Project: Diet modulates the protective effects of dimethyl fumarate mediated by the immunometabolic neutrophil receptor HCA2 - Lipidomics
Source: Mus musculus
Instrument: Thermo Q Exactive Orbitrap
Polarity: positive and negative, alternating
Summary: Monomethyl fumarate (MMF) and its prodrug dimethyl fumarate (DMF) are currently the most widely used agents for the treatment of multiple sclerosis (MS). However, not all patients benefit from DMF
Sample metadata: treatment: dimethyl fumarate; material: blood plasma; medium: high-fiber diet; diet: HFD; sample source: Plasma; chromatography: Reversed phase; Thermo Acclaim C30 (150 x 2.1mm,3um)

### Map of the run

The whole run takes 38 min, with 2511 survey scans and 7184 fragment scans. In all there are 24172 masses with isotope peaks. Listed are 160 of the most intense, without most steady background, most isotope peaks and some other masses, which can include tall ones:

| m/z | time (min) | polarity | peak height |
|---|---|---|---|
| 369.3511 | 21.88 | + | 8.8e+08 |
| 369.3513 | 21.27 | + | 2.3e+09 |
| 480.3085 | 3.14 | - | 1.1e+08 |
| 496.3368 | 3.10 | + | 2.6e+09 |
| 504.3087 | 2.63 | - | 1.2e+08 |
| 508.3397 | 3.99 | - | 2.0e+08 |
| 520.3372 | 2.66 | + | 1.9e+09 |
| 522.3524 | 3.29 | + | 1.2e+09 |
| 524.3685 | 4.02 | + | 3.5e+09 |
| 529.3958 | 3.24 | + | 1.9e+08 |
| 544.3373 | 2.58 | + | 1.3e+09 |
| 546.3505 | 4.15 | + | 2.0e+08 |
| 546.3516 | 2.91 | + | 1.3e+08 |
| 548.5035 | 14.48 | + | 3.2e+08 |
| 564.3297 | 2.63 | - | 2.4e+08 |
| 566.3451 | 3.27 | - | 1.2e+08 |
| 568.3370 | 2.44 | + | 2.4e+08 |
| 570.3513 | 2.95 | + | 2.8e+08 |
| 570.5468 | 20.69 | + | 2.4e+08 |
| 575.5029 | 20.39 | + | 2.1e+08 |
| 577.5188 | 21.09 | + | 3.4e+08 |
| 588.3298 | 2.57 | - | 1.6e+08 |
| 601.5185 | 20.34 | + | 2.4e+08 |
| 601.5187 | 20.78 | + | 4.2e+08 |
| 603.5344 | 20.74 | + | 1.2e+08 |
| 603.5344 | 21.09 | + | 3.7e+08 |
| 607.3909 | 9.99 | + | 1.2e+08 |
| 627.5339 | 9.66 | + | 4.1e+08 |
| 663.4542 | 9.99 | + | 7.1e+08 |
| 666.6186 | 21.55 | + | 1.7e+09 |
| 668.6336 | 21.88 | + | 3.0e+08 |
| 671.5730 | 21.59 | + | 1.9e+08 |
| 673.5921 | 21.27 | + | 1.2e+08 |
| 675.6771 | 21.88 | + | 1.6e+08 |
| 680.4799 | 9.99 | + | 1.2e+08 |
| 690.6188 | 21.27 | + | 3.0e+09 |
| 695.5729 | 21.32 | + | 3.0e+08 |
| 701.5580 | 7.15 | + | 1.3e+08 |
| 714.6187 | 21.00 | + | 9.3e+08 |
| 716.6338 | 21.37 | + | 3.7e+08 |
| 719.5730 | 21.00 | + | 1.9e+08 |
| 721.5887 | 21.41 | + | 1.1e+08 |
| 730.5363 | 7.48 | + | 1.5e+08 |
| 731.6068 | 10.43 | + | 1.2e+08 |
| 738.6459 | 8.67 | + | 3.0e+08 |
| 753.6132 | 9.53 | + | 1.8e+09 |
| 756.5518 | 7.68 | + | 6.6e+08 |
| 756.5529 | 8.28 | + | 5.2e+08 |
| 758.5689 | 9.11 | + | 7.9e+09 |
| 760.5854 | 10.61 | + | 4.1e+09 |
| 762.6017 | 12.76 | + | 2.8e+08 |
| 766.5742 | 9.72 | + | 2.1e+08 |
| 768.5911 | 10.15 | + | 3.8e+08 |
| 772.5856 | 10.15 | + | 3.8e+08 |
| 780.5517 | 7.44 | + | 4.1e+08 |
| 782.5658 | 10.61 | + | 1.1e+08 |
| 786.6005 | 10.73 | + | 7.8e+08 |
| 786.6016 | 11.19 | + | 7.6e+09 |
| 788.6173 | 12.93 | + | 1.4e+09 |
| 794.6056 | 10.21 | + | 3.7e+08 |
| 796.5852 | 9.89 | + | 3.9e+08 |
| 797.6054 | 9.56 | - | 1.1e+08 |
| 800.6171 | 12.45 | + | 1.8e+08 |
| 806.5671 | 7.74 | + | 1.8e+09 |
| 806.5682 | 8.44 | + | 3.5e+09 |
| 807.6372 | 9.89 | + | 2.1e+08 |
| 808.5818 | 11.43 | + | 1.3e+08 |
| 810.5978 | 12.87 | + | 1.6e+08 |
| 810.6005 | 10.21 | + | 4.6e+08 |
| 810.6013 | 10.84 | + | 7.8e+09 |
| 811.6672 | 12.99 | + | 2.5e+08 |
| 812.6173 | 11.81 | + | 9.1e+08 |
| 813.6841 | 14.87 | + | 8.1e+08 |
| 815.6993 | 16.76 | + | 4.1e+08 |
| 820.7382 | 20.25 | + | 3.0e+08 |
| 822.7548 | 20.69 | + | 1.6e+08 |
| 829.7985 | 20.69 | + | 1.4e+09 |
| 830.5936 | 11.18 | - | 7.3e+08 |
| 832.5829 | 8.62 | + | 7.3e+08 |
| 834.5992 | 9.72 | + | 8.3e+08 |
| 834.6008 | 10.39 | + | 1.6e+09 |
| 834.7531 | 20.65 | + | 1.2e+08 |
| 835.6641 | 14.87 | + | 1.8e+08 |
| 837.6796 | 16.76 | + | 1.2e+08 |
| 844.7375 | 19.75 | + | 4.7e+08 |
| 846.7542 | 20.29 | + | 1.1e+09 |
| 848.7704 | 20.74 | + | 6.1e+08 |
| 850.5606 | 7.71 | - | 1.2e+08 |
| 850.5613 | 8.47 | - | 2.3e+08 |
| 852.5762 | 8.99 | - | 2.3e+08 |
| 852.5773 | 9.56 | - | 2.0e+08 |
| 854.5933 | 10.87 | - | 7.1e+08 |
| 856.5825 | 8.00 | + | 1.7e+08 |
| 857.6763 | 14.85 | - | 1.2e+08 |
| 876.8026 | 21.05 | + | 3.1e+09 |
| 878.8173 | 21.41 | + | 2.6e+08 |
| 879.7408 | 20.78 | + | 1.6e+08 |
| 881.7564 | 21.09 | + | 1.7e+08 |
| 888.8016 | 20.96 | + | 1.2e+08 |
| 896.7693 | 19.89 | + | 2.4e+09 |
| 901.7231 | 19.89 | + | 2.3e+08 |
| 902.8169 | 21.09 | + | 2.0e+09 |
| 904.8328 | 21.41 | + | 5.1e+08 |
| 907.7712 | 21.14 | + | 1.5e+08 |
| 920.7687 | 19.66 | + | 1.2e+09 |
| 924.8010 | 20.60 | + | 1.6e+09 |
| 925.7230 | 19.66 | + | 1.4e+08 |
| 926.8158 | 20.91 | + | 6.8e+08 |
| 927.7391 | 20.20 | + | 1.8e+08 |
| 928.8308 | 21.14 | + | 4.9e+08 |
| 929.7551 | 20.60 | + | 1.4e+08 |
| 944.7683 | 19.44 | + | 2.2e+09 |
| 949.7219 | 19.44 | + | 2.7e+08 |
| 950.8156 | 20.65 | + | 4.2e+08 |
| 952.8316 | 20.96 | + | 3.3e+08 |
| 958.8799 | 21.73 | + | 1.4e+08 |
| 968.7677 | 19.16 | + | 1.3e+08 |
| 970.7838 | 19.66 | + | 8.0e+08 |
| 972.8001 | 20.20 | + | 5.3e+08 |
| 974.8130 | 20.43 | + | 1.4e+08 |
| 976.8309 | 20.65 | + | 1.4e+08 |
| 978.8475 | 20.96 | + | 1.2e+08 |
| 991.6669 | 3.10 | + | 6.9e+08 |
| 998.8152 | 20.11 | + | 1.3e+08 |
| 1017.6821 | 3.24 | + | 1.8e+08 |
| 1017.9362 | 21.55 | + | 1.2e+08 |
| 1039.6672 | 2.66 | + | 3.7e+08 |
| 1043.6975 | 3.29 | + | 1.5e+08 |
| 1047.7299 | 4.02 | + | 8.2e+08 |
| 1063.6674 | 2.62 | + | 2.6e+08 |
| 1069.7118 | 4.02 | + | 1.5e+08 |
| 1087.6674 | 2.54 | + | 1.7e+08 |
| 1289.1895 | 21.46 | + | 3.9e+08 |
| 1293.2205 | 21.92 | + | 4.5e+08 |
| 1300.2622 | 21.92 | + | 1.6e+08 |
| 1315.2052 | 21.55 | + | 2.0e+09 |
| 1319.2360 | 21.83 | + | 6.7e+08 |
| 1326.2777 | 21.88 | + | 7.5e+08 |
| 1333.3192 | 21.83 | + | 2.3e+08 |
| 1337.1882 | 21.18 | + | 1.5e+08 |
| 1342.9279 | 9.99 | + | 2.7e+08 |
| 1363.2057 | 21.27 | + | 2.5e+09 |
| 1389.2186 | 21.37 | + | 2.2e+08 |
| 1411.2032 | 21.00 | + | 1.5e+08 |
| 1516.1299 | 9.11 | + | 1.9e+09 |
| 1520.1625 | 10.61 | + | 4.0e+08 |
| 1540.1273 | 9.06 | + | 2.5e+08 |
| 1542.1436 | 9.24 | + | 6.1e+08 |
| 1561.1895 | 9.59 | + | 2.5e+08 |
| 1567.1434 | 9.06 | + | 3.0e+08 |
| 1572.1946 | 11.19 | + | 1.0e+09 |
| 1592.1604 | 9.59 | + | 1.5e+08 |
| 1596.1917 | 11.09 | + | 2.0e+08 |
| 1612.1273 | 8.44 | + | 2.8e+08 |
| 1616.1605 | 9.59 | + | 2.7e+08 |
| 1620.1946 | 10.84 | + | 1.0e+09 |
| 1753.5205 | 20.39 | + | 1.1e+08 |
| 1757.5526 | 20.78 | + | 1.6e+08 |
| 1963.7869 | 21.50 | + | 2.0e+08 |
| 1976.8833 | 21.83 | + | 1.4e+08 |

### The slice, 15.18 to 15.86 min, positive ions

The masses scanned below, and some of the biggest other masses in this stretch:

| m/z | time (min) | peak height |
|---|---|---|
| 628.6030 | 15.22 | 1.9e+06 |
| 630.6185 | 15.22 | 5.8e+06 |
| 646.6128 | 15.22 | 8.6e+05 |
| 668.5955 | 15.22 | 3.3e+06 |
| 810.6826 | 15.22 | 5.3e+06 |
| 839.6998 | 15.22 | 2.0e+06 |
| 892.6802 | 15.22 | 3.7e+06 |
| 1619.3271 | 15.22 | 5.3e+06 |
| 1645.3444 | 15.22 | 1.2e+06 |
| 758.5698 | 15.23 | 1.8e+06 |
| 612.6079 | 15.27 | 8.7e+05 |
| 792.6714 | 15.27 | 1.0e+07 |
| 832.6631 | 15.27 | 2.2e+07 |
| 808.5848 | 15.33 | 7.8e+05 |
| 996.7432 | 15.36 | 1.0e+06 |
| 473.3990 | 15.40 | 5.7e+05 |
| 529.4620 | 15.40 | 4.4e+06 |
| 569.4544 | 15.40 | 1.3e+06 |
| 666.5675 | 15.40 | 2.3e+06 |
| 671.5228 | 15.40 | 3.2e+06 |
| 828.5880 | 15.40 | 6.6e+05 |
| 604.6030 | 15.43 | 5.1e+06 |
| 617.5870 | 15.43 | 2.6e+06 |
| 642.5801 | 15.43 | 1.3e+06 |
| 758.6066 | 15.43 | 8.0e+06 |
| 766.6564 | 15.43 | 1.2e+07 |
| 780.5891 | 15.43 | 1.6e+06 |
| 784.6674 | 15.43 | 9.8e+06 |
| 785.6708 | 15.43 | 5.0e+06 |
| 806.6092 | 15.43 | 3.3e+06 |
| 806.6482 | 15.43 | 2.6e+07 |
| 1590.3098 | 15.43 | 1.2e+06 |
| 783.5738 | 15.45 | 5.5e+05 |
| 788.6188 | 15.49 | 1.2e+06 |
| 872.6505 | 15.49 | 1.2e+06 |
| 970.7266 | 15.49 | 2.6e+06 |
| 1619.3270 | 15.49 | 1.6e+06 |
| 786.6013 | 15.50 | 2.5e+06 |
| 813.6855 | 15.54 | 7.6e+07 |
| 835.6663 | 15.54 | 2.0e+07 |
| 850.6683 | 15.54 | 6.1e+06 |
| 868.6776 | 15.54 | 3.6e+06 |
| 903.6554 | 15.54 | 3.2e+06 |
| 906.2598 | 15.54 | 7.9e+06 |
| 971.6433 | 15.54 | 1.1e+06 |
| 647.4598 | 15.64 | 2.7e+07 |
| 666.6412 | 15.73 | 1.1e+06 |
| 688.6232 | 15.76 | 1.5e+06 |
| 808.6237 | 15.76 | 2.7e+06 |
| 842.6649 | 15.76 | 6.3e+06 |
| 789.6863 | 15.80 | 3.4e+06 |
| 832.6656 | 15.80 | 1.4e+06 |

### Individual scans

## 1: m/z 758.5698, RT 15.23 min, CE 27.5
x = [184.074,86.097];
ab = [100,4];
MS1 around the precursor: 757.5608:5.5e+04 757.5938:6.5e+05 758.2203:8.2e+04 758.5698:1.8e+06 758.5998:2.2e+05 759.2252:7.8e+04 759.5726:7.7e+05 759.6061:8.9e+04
Lipid: PC 34:2 (C42H80NO8P, [M+H]+).
Fragment ions:
- 184.074 C5H15NO4P+

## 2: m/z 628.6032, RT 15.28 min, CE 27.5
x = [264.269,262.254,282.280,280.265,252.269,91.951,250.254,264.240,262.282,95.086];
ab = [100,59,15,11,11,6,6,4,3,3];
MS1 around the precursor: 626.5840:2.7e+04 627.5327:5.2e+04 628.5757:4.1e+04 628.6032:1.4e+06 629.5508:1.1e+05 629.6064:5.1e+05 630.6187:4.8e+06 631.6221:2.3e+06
The ion is C42H78NO2+.
Fragment ions:
- 282.280 C18H36NO+
- 280.265 C18H34NO+
- 264.269 C18H34N+
- 262.254 C18H32N+
- 252.269 C17H34N+
- 250.254 C17H32N+

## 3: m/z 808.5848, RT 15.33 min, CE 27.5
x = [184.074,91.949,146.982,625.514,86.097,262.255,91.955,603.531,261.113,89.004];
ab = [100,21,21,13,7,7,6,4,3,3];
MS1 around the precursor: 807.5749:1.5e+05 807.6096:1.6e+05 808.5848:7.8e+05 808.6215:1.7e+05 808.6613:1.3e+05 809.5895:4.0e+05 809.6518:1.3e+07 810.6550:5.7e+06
Best ion formula, uncertain: C44H84NNaO8P+. This ion alone may not settle the call.
Fragment ions:
- 262.255 C18H32N+
- 146.982 C2H5NaO4P+
- 86.097 C5H12N+

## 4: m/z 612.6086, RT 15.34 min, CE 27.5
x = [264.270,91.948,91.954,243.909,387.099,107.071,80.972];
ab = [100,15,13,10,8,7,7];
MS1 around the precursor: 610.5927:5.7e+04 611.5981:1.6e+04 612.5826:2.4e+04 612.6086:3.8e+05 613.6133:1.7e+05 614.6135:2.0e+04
A weak lead: Cer 42:2;O2, C42H81NO3, [M+H-2H2O]+. This ion alone may not settle the call.
Fragment ions:
- 264.270 C18H34N+

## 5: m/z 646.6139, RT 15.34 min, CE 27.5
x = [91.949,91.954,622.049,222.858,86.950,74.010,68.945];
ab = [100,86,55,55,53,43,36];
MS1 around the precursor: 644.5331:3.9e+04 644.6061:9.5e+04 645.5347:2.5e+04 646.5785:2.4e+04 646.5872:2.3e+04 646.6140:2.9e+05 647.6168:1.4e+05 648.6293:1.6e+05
Likely inorganic or metal-containing ion.

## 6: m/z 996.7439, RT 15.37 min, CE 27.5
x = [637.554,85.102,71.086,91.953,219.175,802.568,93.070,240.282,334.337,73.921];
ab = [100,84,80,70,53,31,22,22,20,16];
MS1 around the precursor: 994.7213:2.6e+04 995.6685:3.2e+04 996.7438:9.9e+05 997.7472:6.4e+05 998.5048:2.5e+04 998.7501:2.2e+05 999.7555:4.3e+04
Fragments with one fitting formula: 93.070 C7H9+, 85.102 C6H13+, 71.086 C5H11+.

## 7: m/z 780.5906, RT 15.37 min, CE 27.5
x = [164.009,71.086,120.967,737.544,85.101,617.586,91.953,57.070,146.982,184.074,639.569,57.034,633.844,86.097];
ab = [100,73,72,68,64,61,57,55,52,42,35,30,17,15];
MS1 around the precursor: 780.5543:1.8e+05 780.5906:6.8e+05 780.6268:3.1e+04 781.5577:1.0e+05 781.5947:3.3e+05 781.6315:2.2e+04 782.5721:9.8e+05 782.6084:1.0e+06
Best ion formula, uncertain: C43H84NNaO7P+.
Fragment ions:
- 737.544 C41H79NaO7P+ (C2H5N lost)
- 639.569 C41H76NaO3+
- 164.009 C2H8NNaO4P+
- 146.982 C2H5NaO4P+
- 86.097 C5H12N+
- 85.101 C6H13+
- 71.086 C5H11+
- 57.070 C4H9+
- 57.034 C3H5O+

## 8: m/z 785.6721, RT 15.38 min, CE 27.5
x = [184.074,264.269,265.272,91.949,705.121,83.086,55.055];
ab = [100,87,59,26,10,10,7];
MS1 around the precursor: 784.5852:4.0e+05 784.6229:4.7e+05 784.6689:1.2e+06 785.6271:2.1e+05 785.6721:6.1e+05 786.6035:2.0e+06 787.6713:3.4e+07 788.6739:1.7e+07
Fragments with one fitting formula: 83.086 C6H11+, 55.055 C4H7+.

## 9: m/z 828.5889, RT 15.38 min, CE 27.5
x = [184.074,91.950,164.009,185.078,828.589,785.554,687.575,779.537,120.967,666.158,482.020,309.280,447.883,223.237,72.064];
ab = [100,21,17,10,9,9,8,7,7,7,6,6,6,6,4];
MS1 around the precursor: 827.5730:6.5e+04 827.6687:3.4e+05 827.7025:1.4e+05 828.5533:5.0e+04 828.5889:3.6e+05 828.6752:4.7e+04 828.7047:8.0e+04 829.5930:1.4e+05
Best ion formula, uncertain: C47H84NNaO7P+. This ion alone may not settle the call.
Fragment ions:
- 828.589 C47H84NNaO7P+ precursor
- 785.554 C45H79NaO7P+ (C2H5N lost)
- 309.280 C20H37O2+
- 164.009 C2H8NNaO4P+

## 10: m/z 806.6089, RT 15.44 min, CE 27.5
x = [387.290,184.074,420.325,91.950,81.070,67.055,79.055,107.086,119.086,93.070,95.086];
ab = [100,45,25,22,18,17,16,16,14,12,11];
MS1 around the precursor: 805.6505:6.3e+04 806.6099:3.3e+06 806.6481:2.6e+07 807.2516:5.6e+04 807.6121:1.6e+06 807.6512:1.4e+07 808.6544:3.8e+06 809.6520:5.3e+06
Best ion formula, uncertain: C47H85NO7P+. A better scan would help confirm this. The spectrum may be mixed.
Fragment ions:
- 387.290 C25H39O3+
- 184.074 C5H15NO4P+
- 119.086 C9H11+
- 107.086 C8H11+
- 95.086 C7H11+
- 93.070 C7H9+
- 81.070 C6H9+
- 79.055 C6H7+
- 67.055 C5H7+

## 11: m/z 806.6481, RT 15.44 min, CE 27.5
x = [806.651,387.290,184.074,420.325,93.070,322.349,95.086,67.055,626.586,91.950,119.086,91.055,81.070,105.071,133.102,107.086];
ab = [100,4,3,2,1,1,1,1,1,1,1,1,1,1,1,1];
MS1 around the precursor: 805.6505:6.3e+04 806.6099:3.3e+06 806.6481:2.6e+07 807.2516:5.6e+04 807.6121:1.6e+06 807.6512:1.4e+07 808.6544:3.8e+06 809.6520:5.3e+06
Precursor loses C6H12O6 to 626.586. Fragments with one fitting formula: 133.102 C10H13+, 119.086 C9H11+, 107.086 C8H11+, 105.071 C8H9+, 95.086 C7H11+, 93.070 C7H9+, 91.055 C7H7+, 81.070 C6H9+, 67.055 C5H7+.

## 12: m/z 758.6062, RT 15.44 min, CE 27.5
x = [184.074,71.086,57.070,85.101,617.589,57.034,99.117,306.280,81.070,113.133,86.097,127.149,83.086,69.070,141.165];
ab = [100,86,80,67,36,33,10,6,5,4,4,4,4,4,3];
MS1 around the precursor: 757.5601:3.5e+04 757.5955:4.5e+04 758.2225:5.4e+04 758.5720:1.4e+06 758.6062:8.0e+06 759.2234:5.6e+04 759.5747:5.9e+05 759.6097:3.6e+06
Best ion formula, uncertain: C43H85NO7P+. This ion alone may not settle the call.
Fragment ions:
- 617.589 C41H77O3+
- 306.280 C20H36NO+
- 184.074 C5H15NO4P+
- 113.133 C8H17+
- 99.117 C7H15+
- 86.097 C5H12N+
- 85.101 C6H13+
- 81.070 C6H9+
- 71.086 C5H11+
- 57.070 C4H9+
- 57.034 C3H5O+

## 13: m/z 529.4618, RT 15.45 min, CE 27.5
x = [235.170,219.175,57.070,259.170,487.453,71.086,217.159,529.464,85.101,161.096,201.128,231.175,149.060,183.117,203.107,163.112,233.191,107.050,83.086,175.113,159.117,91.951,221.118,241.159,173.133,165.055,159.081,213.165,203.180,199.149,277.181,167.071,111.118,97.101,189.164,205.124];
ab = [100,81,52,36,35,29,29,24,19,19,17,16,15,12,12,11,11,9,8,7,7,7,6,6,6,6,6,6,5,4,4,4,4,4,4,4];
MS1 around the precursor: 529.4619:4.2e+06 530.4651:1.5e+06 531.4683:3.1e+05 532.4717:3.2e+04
Best ion formula, uncertain: C35H61O3+.
Fragment ions:
- 529.464 C35H61O3+ precursor
- 487.453 C33H59O2+ (C2H2O lost)
- 277.181 C17H25O3+
- 259.170 C17H23O2+
- 241.159 C17H21O+
- 235.170 C15H23O2+
- 233.191 C16H25O+
- 231.175 C16H23O+
- 221.118 C13H17O3+
- 219.175 C15H23O+
- 217.159 C15H21O+
- 213.165 C16H21+
- 203.180 C15H23+
- 203.107 C13H15O2+
- 201.128 C14H17O+
- 199.149 C15H19+
- 183.117 C14H15+
- 175.113 C12H15O+
- 173.133 C13H17+
- 167.071 C9H11O3+
- 165.055 C9H9O3+
- 163.112 C11H15O+
- 161.096 C11H13O+
- 159.117 C12H15+
- 159.081 C11H11O+
- 149.060 C9H9O2+
- 111.118 C8H15+
- 107.050 C7H7O+
- 85.101 C6H13+
- 83.086 C6H11+
- 71.086 C5H11+
- 57.070 C4H9+

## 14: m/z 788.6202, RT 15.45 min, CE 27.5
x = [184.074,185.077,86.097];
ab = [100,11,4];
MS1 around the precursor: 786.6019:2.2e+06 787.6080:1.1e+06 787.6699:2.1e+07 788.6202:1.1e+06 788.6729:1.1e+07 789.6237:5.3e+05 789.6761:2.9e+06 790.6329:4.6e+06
C44H87NO8P+; most likely C44H86NO8P as [M+H]+. No structure assigned.
Fragment ions:
- 184.074 C5H15NO4P+

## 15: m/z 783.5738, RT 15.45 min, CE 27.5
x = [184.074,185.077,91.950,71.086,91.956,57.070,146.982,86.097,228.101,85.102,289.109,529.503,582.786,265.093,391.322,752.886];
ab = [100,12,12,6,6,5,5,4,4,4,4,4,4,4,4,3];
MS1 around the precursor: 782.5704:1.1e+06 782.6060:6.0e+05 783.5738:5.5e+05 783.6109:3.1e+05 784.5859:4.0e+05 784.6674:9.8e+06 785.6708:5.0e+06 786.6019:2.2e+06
Lipid PC 36:4 (C44H80NO8P, [M+H]+); chains and positions are not fixed. The selected precursor is its M+1 isotope peak.

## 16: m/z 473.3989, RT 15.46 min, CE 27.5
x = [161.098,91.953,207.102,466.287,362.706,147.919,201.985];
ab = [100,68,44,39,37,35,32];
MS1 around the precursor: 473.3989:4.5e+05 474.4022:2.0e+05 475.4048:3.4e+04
The ion is C31H53O3+. A better scan would help confirm this. Much of the strong signal is not assigned to this ion.

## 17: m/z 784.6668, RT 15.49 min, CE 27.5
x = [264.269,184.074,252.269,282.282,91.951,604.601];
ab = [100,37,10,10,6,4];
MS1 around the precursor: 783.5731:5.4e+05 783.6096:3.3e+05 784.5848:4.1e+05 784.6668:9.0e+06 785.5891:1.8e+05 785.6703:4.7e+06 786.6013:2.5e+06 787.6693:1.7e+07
HexCer 18:1;O2/22:0, C46H89NO8, [M+H]+; hexosylceramide by its class-specific fragments. Double-bond positions are not determined.
Fragment ions:
- 282.282 C18H36NO+
- 264.269 C18H34N+
- 252.269 C17H34N+

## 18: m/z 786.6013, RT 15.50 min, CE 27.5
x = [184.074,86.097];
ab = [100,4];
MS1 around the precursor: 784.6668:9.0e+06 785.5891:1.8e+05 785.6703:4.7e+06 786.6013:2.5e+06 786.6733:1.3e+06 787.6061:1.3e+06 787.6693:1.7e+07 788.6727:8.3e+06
[M+H]+ of PC 36:2, C44H84NO8P (rule-based lipid annotation).
Fragment ions:
- 184.074 C5H15NO4P+

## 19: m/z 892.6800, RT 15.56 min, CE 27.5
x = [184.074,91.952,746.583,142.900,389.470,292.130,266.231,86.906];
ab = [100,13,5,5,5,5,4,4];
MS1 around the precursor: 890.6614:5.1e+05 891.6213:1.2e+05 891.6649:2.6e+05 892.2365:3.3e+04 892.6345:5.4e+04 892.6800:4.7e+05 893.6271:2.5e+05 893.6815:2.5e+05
Lipid: PC 44:5 (C52H94NO8P, [M+H]+).
Fragment ions:
- 746.583 C45H81NO5P+
- 292.130 C12H23NO5P+
- 184.074 C5H15NO4P+

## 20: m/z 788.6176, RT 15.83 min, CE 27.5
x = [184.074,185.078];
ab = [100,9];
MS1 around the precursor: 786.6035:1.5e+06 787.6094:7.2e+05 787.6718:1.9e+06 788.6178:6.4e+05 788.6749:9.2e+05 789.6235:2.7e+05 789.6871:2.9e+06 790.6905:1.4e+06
C44H87NO8P+; most likely C44H86NO8P as [M+H]+. No structure assigned. Class: Glycerophospholipids.
Fragment ions:
- 184.074 C5H15NO4P+

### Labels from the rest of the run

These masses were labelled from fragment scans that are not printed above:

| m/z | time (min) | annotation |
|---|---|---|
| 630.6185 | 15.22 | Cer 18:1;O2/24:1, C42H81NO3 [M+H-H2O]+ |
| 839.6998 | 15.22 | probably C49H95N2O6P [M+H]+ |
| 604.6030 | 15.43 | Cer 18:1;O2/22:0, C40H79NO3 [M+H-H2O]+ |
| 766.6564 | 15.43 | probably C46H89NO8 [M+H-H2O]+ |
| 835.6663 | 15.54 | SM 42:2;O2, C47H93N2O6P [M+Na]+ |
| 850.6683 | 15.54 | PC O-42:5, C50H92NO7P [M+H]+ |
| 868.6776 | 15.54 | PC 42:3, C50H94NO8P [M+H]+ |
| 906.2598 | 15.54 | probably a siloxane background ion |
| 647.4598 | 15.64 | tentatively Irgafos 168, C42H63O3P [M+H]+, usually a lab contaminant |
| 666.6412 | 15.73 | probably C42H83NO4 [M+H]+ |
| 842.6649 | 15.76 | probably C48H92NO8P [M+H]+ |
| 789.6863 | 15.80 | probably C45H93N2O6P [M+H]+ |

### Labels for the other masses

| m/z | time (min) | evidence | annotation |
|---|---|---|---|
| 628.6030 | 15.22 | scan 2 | C42H78NO2+ |
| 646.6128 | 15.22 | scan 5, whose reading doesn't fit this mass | not assigned |
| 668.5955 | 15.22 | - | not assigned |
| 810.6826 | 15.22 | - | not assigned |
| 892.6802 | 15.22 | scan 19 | PC 44:5, C52H94NO8P [M+H]+ |
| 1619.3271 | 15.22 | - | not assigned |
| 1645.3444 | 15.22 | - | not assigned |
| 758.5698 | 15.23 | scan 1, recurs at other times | PC 34:2, C42H80NO8P [M+H]+ (perhaps background, or a peak's tail) |
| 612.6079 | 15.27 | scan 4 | tentatively Cer 42:2;O2, C42H81NO3 [M+H-2H2O]+ |
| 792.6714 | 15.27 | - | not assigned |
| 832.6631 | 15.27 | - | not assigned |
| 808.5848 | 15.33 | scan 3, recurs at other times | tentatively C44H84NNaO8P+ (perhaps background, or a peak's tail) |
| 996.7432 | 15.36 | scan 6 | not assigned |
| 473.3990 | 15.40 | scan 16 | probably C31H53O3+ (the spectrum may be mixed) |
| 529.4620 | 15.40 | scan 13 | tentatively C35H61O3+ |
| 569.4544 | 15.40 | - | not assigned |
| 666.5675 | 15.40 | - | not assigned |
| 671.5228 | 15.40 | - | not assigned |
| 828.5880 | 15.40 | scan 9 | tentatively C47H84NNaO7P+ |
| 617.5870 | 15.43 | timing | probably an in-source fragment of the molecule that gives 758.6066 (tentatively C43H85NO7P+) |
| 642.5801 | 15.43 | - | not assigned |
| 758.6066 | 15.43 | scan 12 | tentatively C43H85NO7P+ |
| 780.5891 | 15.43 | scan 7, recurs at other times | tentatively C43H84NNaO7P+ (perhaps background, or a peak's tail) |
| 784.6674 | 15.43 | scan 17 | HexCer 18:1;O2/22:0, C46H89NO8 [M+H]+ |
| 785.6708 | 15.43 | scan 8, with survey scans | probably an isotope peak of 784.6674 |
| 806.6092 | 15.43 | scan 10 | tentatively C47H85NO7P+ (the spectrum may be mixed) |
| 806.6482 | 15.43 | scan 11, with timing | probably [M+Na]+ of the molecule that gives 784.6674 (HexCer 18:1;O2/22:0) |
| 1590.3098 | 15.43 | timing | probably [2M+Na]+ of the molecule that gives 784.6674 (HexCer 18:1;O2/22:0) |
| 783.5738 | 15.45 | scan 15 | perhaps an isotope peak of C44H81NO8P+ |
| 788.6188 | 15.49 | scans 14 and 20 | probably C44H86NO8P [M+H]+ |
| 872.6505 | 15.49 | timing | probably [M+Na]+ of the molecule that gives 850.6683 (PC O-42:5) |
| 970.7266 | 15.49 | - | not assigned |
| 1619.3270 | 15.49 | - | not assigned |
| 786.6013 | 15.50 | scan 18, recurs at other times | PC 36:2, C44H84NO8P [M+H]+ (perhaps background, or a peak's tail) |
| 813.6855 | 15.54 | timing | probably [M+H]+ of the molecule that gives 835.6663 (SM 42:2;O2) |
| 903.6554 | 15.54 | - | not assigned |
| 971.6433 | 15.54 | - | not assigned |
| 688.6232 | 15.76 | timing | probably [M+Na]+ of the molecule that gives 666.6412 (C42H83NO4) |
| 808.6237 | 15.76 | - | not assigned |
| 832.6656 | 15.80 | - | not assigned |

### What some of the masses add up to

- At 15.43 min, 3 masses probably come from one molecule, HexCer 18:1;O2/22:0 (C46H89NO8): 784.6674 [M+H]+, 806.6482 [M+Na]+ and 1590.3098 [2M+Na]+.
- At 15.54 min, 2 masses probably come from one molecule, SM 42:2;O2 (C47H93N2O6P): 835.6663 [M+Na]+ and 813.6855 [M+H]+.
- At 15.54 min, 2 masses probably come from one molecule, PC O-42:5 (C50H92NO7P): 850.6683 [M+H]+ and 872.6505 [M+Na]+.
- At 15.73 min, 2 masses probably come from one molecule, C42H83NO4: 666.6412 [M+H]+ and 688.6232 [M+Na]+.